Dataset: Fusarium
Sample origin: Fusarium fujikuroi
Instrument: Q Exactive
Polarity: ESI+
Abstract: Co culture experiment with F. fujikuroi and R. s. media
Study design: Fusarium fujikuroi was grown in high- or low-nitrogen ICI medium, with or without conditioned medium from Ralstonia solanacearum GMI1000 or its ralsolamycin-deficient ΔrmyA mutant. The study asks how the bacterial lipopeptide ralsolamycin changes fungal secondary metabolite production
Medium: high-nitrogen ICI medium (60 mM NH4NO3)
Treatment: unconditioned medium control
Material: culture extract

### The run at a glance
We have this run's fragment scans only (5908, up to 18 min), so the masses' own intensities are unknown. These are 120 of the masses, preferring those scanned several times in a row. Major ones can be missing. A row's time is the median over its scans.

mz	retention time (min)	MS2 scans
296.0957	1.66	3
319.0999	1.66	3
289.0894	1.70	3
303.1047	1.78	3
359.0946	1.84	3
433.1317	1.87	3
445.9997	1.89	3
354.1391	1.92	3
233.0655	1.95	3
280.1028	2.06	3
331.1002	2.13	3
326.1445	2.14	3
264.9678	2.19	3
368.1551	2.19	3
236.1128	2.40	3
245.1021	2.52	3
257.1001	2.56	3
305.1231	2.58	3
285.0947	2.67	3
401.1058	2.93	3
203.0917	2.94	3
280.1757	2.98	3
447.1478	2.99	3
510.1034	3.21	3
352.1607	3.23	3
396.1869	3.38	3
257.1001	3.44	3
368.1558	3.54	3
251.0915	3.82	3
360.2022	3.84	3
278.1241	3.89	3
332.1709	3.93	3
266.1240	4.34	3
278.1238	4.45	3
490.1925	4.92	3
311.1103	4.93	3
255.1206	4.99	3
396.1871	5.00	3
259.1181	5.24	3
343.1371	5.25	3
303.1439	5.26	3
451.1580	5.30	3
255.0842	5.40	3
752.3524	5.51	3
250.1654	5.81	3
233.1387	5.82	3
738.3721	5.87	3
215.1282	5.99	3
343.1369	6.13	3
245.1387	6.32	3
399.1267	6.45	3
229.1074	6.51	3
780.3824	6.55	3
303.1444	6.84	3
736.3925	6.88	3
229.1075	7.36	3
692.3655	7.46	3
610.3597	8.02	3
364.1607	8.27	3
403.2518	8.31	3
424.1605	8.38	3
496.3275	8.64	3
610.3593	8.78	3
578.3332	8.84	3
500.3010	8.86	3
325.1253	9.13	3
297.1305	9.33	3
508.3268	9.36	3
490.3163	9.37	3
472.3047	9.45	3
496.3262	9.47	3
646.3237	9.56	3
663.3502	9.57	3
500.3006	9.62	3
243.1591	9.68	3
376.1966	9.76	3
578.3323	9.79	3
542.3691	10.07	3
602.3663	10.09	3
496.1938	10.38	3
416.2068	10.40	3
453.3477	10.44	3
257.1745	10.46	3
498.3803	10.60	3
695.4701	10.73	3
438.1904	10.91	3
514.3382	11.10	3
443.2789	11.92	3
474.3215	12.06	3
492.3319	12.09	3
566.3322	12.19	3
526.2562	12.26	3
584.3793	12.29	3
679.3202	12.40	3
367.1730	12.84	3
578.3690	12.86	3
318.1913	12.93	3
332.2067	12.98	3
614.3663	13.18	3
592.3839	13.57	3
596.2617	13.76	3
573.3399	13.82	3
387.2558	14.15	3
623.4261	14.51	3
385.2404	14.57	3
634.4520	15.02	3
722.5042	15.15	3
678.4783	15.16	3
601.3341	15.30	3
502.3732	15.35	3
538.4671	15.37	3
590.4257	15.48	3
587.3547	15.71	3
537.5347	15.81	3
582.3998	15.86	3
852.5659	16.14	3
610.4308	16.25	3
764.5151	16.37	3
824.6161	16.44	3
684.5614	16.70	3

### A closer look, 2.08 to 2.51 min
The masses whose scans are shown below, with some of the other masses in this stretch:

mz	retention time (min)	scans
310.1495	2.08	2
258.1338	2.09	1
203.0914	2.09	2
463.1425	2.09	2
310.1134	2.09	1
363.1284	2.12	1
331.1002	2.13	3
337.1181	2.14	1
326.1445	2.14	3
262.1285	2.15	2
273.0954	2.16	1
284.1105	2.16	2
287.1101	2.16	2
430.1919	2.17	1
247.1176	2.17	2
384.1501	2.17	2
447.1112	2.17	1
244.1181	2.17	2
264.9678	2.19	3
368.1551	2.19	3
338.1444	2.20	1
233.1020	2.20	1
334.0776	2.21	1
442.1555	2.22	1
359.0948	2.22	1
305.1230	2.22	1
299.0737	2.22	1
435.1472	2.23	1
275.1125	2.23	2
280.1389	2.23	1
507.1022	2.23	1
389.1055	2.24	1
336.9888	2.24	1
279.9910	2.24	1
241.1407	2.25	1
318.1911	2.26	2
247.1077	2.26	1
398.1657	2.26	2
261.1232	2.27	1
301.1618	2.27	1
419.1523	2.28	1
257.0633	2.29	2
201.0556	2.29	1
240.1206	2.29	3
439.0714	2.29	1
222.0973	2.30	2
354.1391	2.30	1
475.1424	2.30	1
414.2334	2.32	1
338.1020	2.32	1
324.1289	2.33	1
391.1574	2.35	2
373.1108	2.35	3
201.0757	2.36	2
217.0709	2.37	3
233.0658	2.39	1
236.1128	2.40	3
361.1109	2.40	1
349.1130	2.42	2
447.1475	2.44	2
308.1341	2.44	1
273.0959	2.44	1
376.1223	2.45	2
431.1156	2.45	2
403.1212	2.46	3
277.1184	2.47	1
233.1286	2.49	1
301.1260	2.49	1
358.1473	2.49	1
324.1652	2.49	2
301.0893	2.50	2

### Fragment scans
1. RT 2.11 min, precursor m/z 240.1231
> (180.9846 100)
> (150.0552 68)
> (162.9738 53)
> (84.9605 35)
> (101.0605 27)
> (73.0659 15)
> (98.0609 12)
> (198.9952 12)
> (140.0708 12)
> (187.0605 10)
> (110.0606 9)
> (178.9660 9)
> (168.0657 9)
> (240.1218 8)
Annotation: Low-mass fragments fit 110.0606 C6H8NO+, 101.0605 C5H9O2+, 98.0609 C5H8NO+, 73.0659 C4H9O+.

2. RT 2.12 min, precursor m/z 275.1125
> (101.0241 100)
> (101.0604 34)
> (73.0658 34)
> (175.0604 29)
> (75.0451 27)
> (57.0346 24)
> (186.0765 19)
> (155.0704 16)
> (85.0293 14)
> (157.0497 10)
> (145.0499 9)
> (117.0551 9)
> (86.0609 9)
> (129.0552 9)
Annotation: Ion formula C12H19O7+; adduct and structure open. (p = 0.92).
Peak formulas, by exact mass:
  57.0346: C3H5O+
  73.0658: C4H9O+
  75.0451: C3H7O2+
  85.0293: C4H5O2+ loss of C8H14O5
  101.0241: C4H5O3+ loss of C8H14O4
  101.0604: C5H9O2+ loss of C7H10O5
  117.0551: C5H9O3+ loss of C7H10O4
  129.0552: C6H9O3+ loss of C6H10O4
  145.0499: C6H9O4+ loss of C6H10O3
  155.0704: C8H11O3+ loss of C4H8O4
  157.0497: C7H9O4+ loss of C5H10O3
  175.0604: C7H11O5+ loss of C5H8O2

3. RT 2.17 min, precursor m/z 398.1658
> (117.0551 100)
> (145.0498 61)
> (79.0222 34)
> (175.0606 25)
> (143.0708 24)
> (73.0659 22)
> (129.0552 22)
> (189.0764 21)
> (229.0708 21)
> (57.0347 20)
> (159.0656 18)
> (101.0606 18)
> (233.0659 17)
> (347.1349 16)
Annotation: Best ion formula, uncertain: C15H28NO11+. (p = 0.75).
Peak formulas, by exact mass:
  57.0347: C3H5O+
  73.0659: C4H9O+
  101.0606: C5H9O2+
  117.0551: C5H9O3+
  129.0552: C6H9O3+
  145.0498: C6H9O4+
  159.0656: C7H11O4+
  175.0606: C7H11O5+
  189.0764: C8H13O5+
  233.0659: C9H13O7+ loss of C6H15NO4

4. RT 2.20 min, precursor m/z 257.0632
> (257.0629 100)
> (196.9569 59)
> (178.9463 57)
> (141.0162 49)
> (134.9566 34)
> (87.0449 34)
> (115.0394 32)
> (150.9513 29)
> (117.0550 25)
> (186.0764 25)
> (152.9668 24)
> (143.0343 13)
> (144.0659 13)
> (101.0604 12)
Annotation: Low-mass fragments fit 117.0550 C5H9O3+, 115.0394 C5H7O3+, 101.0604 C5H9O2+, 87.0449 C4H7O2+.

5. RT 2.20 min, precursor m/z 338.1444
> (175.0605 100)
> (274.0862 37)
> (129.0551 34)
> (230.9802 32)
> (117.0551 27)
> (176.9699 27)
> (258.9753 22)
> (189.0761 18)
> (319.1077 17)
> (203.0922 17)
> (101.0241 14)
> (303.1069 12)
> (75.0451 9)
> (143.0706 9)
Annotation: Best ion formula, uncertain: C13H24NO9+. (p = 0.56).
Peak formulas, by exact mass:
  75.0451: C3H7O2+
  101.0241: C4H5O3+
  117.0551: C5H9O3+
  129.0551: C6H9O3+
  175.0605: C7H11O5+ loss of C6H13NO4
  189.0761: C8H13O5+ loss of C5H11NO4
  203.0922: C9H15O5+ loss of C4H9NO4
  303.1069: C13H19O8+ loss of H2O + NH3

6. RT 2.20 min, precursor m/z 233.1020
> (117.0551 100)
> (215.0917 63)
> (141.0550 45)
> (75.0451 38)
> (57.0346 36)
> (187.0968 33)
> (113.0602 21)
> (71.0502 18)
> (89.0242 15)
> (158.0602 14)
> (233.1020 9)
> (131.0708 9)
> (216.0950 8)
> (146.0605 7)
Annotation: Best ion formula, uncertain: C10H17O6+. (p = 0.72).
Peak formulas, by exact mass:
  57.0346: C3H5O+ loss of C7H12O5
  71.0502: C4H7O+ loss of C6H10O5
  75.0451: C3H7O2+ loss of C7H10O4
  89.0242: C3H5O3+ loss of C7H12O3
  113.0602: C6H9O2+ loss of C4H8O4
  117.0551: C5H9O3+ loss of C5H8O3
  131.0708: C6H11O3+ loss of C4H6O3
  141.0550: C7H9O3+ loss of C3H8O3
  187.0968: C9H15O4+ loss of CH2O2
  215.0917: C10H15O5+ loss of H2O
  233.1020: C10H17O6+ (precursor)

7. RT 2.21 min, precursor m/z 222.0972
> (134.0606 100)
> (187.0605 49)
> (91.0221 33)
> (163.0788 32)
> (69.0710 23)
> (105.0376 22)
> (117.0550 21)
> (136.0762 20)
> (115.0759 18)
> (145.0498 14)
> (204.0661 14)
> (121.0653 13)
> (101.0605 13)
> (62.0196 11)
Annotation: Likely formula C8H12O6 ([M+NH4]+, ion C8H16NO6+).

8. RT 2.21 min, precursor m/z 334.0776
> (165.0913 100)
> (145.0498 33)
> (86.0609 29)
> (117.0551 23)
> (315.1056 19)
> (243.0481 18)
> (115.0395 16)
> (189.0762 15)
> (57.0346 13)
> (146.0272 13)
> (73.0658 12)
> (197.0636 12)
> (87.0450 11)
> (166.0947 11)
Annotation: Low-mass fragments fit 117.0551 C5H9O3+, 115.0395 C5H7O3+, 87.0450 C4H7O2+, 86.0609 C4H8NO+, 73.0658 C4H9O+, 57.0346 C3H5O+.

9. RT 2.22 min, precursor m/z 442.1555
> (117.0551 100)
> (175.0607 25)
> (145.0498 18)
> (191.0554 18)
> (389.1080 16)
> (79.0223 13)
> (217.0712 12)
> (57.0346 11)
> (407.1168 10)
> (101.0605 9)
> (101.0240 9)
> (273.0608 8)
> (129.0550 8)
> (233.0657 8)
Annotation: Ranked ion formulas (unconfirmed): C16H28NO13+ 0.77. Assuming C16H28NO13+: assigned ions: 389.1080 C16H21O11+, 233.0657 C9H13O7+, 217.0712 C9H13O6+, 191.0554 C7H11O6+, 175.0607 C7H11O5+, 145.0498 C6H9O4+, 129.0550 C6H9O3+, 117.0551 C5H9O3+, 101.0605 C5H9O2+, 101.0240 C4H5O3+, 57.0346 C3H5O+.

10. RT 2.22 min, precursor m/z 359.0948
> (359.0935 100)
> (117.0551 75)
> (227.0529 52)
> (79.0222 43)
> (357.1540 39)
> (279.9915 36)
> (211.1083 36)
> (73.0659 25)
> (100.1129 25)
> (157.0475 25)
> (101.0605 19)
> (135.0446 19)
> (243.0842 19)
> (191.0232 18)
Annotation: Neutral losses: C5H8O4 to 227.0529. Low-mass fragments fit 117.0551 C5H9O3+, 101.0605 C5H9O2+, 100.1129 C6H14N+, 73.0659 C4H9O+.

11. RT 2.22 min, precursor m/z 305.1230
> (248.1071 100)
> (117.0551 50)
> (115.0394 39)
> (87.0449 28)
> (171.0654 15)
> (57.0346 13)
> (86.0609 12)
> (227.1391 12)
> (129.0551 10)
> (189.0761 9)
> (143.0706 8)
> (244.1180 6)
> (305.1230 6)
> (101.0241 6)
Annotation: Low-mass fragments fit 117.0551 C5H9O3+, 115.0394 C5H7O3+, 101.0241 C4H5O3+, 87.0449 C4H7O2+, 86.0609 C4H8NO+, 57.0346 C3H5O+.

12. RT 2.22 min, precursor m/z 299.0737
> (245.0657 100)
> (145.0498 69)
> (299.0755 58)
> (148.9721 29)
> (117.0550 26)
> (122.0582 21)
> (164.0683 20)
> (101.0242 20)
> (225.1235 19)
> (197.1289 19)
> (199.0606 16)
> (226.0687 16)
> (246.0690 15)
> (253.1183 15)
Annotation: Best ion formula, uncertain: C11H16NaO8+. This ion alone may not settle the call. (p = 0.53).
Peak formulas, by exact mass:
  101.0242: C4H5O3+ loss of C7H11NaO5
  117.0550: C5H9O3+ loss of C6H7NaO5
  145.0498: C6H9O4+ loss of C5H7NaO4
  199.0606: C9H11O5+ loss of C2H5NaO3
  245.0657: C10H13O7+ loss of CH3NaO
  299.0755: C11H16NaO8+ (precursor)

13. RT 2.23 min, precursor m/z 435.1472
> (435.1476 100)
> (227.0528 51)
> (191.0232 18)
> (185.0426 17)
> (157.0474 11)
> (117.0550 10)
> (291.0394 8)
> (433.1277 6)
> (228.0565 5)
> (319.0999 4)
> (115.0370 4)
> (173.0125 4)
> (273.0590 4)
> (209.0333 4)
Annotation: Best ion formula, uncertain: C16H28NaO12+. (p = 0.53).
Peak formulas, by exact mass:
  115.0370: C3H8NaO3+
  117.0550: C5H9O3+
  157.0474: C5H10NaO4+
  185.0426: C6H10NaO5+
  227.0528: C8H12NaO6+
  273.0590: C9H14NaO8+ loss of C7H14O4
  319.0999: C11H20NaO9+ loss of C5H8O3
  435.1476: C16H28NaO12+ (precursor)

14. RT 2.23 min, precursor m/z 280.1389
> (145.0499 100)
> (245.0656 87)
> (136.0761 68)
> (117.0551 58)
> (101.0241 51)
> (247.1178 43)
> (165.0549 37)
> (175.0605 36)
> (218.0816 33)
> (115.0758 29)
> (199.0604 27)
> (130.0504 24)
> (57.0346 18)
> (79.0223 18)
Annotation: Best ion formula, uncertain: C11H22NO7+. A better scan would help confirm this. (p = 0.87).
Peak formulas, by exact mass:
  57.0346: C3H5O+
  101.0241: C4H5O3+ loss of C7H17NO4
  115.0758: C6H11O2+ loss of C5H11NO5
  117.0551: C5H9O3+ loss of C6H13NO4
  145.0499: C6H9O4+ loss of C5H13NO3
  165.0549: C9H9O3+
  175.0605: C7H11O5+ loss of C4H11NO2
  199.0604: C9H11O5+

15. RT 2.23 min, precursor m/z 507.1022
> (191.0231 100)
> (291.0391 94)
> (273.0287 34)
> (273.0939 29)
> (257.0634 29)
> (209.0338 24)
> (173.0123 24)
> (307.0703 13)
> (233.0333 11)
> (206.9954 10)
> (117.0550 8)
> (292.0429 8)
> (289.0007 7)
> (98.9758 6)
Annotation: Reads as iron adduct ion (FeC16H27N4O11+). (p = 0.73)

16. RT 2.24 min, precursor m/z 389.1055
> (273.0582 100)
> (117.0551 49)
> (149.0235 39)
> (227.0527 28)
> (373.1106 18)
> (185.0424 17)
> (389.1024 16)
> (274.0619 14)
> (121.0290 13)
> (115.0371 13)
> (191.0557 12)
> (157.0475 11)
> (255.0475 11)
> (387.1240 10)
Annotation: Likely formula C14H22O11 ([M+Na]+, ion C14H22NaO11+). (p = 0.96).
Peak formulas, by exact mass:
  115.0371: C3H8NaO3+
  117.0551: C5H9O3+
  121.0290: C7H5O2+
  149.0235: C8H5O3+
  157.0475: C5H10NaO4+
  185.0424: C6H10NaO5+
  191.0557: C7H11O6+ loss of C7H11NaO5
  227.0527: C8H12NaO6+ loss of C6H10O5
  255.0475: C9H12NaO7+ loss of C5H10O4
  273.0582: C9H14NaO8+ loss of C5H8O3
  389.1024: C14H22NaO11+ (precursor)

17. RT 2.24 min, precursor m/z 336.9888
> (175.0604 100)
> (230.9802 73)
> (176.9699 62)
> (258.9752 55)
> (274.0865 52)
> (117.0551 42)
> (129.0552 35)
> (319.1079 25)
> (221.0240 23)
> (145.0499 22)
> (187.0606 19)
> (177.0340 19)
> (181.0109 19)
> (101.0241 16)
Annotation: Likely inorganic or metal-containing ion. A better scan would help confirm this. (p = 0.77)

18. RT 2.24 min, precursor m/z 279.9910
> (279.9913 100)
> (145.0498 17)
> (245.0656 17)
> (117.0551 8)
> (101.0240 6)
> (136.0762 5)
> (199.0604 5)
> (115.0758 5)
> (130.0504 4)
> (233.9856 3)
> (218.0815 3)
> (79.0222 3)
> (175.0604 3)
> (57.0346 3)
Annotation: Neutral losses: CH2O2 to 233.9856. Low-mass fragments fit 57.0346 C3H5O+.

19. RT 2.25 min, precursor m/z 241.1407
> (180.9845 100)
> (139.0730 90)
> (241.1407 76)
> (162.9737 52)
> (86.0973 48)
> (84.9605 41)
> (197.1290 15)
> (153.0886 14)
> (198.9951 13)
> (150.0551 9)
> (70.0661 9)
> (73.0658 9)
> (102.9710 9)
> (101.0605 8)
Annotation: Low-mass fragments fit 101.0605 C5H9O2+, 73.0658 C4H9O+.

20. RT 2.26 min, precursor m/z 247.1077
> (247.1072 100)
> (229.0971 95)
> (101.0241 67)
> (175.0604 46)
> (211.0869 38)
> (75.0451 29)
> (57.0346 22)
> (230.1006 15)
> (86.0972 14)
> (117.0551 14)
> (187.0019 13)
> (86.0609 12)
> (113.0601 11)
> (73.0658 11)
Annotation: Likely formula C13H14N2O3 ([M+H]+, ion C13H15N2O3+). (p = 0.93).
Peak formulas, by exact mass:
  57.0346: C3H5O+ loss of C10H10N2O2
  73.0658: C4H9O+ loss of C9H6N2O2
  75.0451: C3H7O2+ loss of C10H8N2O
  86.0609: C4H8NO+ loss of C9H7NO2
  101.0241: C4H5O3+ loss of C9H10N2
  113.0601: C6H9O2+ loss of C7H6N2O
  117.0551: C5H9O3+ loss of C8H6N2
  211.0869: C13H11N2O+ loss of 2 H2O
  229.0971: C13H13N2O2+ loss of H2O
  247.1072: C13H15N2O3+ (precursor)

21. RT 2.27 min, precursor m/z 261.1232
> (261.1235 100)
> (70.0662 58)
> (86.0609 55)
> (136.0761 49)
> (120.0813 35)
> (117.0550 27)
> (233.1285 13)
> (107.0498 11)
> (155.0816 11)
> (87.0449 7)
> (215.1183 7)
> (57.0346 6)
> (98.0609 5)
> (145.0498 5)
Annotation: Ion formula C14H17N2O3+; adduct and structure open. (p = 1.00).
Peak formulas, by exact mass:
  57.0346: C3H5O+
  70.0662: C4H8N+ loss of C10H9NO3
  86.0609: C4H8NO+ loss of C10H9NO2
  87.0449: C4H7O2+ loss of C10H10N2O
  98.0609: C5H8NO+ loss of C9H9NO2
  107.0498: C7H7O+ loss of C7H10N2O2
  117.0550: C5H9O3+ loss of C9H8N2
  120.0813: C8H10N+ loss of C6H7NO3
  136.0761: C8H10NO+ loss of C6H7NO2
  155.0816: C7H11N2O2+ loss of C7H6O
  215.1183: C13H15N2O+ loss of CH2O2
  233.1285: C13H17N2O2+ loss of CO
  261.1235: C14H17N2O3+ (precursor)

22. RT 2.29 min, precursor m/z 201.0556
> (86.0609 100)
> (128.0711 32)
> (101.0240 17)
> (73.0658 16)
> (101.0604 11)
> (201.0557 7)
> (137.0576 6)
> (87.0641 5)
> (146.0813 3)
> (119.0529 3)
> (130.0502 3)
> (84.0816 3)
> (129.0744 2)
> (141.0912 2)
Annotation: Best ion formula, uncertain: C12H9O3+. Possibly formed in the source. Some main peaks are unassigned, so the spectrum may be mixed.

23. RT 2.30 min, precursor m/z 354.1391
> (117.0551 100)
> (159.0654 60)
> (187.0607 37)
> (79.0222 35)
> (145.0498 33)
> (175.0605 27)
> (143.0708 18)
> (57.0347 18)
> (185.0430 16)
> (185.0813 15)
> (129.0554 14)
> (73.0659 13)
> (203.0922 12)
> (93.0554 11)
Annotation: Likely formula C13H20O10 ([M+NH4]+, ion C13H24NO10+). (p = 0.98).
Peak formulas, by exact mass:
  57.0347: C3H5O+
  73.0659: C4H9O+
  93.0554: C3H9O3+
  117.0551: C5H9O3+
  129.0554: C6H9O3+
  145.0498: C6H9O4+
  159.0654: C7H11O4+ loss of C6H13NO6
  175.0605: C7H11O5+ loss of C6H13NO5
  185.0813: C9H13O4+ loss of C4H11NO6
  187.0607: C8H11O5+ loss of C5H13NO5
  203.0922: C9H15O5+ loss of C4H9NO5

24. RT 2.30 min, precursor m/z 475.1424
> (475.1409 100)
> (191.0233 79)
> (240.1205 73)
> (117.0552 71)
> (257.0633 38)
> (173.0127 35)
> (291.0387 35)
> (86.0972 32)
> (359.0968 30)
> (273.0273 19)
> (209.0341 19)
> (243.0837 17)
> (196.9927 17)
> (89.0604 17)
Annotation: Low-mass fragments fit 117.0552 C5H9O3+, 89.0604 C4H9O2+, 86.0972 C5H12N+.

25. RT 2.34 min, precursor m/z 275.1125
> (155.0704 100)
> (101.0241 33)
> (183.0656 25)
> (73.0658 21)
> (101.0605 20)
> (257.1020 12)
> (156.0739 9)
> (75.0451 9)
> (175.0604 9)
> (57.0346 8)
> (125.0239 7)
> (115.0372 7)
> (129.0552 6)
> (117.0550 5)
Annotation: Ion formula C12H19O7+; adduct and structure open. (p = 0.92).
Peak formulas, by exact mass:
  57.0346: C3H5O+
  73.0658: C4H9O+
  75.0451: C3H7O2+
  101.0241: C4H5O3+ loss of C8H14O4
  101.0605: C5H9O2+ loss of C7H10O5
  117.0550: C5H9O3+ loss of C7H10O4
  125.0239: C6H5O3+ loss of C6H14O4
  129.0552: C6H9O3+ loss of C6H10O4
  155.0704: C8H11O3+ loss of C4H8O4
  175.0604: C7H11O5+ loss of C5H8O2
  183.0656: C9H11O4+ loss of C3H8O3
  257.1020: C12H17O6+ loss of H2O

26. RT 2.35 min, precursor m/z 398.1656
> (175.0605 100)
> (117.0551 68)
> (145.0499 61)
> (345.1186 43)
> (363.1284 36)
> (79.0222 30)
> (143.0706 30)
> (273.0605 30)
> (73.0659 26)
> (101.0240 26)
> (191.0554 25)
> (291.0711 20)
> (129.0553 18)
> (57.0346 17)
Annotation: Best ion formula, uncertain: C15H28NO11+. (p = 0.75).
Peak formulas, by exact mass:
  57.0346: C3H5O+
  73.0659: C4H9O+
  101.0240: C4H5O3+
  117.0551: C5H9O3+
  129.0553: C6H9O3+
  145.0499: C6H9O4+
  175.0605: C7H11O5+
  191.0554: C7H11O6+
  345.1186: C15H21O9+ loss of 2 H2O + NH3
  363.1284: C15H23O10+ loss of H2O + NH3

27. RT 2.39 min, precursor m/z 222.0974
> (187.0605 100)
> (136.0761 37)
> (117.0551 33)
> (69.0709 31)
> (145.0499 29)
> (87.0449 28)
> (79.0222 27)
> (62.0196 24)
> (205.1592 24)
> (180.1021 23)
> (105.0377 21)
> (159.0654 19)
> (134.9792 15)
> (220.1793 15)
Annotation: Likely formula C8H12O6 ([M+NH4]+, ion C8H16NO6+).

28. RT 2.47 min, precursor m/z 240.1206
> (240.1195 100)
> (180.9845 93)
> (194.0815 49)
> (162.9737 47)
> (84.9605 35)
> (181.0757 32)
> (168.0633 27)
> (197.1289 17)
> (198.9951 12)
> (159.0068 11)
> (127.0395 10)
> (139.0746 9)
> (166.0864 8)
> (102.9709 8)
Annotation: No confident match or formula.

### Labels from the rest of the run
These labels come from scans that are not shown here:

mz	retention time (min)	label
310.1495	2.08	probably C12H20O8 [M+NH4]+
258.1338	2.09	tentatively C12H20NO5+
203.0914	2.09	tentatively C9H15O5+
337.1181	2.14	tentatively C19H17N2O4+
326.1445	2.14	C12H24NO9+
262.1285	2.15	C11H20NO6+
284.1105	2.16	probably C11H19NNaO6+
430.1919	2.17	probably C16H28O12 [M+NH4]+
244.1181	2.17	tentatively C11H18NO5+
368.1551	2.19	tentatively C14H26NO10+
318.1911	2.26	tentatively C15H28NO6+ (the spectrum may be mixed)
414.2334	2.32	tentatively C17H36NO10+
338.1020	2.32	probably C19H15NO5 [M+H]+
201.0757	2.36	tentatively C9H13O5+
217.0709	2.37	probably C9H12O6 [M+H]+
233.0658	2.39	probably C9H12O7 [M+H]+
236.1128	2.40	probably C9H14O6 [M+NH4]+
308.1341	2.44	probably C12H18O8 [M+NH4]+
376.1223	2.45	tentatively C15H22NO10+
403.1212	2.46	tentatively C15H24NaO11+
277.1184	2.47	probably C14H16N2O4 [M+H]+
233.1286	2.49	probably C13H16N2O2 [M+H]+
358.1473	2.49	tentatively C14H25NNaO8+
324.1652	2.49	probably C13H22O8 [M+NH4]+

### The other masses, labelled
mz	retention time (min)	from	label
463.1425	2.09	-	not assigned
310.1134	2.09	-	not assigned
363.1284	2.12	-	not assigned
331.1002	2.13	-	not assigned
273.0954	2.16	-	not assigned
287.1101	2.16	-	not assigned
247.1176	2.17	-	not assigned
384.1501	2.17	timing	probably [M+NH4]+ of the molecule that gives 389.1055 (C14H22O11)
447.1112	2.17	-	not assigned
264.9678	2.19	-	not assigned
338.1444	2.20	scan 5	tentatively C13H24NO9+
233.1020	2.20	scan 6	tentatively C10H17O6+
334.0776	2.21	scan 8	not assigned
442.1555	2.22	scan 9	not assigned
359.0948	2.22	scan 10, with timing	probably [M+Na]+ of the molecule that gives 354.1391 (C13H20O10)
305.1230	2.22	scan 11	not assigned
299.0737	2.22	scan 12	tentatively C11H16NaO8+
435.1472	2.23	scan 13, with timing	probably [M+Na]+ of the molecule that gives 430.1919 (C16H28O12)
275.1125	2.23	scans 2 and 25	C12H19O7+
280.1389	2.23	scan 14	tentatively C11H22NO7+
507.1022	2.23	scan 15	probably an iron adduct ion
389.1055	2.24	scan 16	probably C14H22O11 [M+Na]+
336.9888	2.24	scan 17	probably an inorganic or metal-containing ion
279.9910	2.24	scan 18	not assigned
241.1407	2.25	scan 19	not assigned
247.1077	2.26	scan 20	probably C13H14N2O3 [M+H]+
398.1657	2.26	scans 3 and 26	tentatively C15H28NO11+
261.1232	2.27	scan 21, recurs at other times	C14H17N2O3+ (perhaps background, or a peak's tail)
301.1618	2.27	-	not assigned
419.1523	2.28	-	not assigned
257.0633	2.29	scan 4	not assigned
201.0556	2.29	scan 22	tentatively C12H9O3+ (the spectrum may be mixed)
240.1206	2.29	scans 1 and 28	not assigned
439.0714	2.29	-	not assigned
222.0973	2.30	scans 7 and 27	probably C8H12O6 [M+NH4]+
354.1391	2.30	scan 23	probably C13H20O10 [M+NH4]+
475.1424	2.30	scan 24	not assigned
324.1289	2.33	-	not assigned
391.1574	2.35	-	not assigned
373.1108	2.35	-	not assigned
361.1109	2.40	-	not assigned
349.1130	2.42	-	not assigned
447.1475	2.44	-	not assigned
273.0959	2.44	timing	probably [M+H-H2O]+ of the molecule that gives 308.1341 (C12H18O8)
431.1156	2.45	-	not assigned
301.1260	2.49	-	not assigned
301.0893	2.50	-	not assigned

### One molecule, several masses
- At 2.17 min, 2 masses probably come from one molecule, C16H28O12: 430.1919 [M+NH4]+ and 435.1472 [M+Na]+.
- At 2.24 min, 2 masses probably come from one molecule, C14H22O11: 389.1055 [M+Na]+ and 384.1501 [M+NH4]+.
- At 2.30 min, 2 masses probably come from one molecule, C13H20O10: 354.1391 [M+NH4]+ and 359.0948 [M+Na]+.
- At 2.44 min, 2 masses probably come from one molecule, C12H18O8: 308.1341 [M+NH4]+ and 273.0959 [M+H-H2O]+.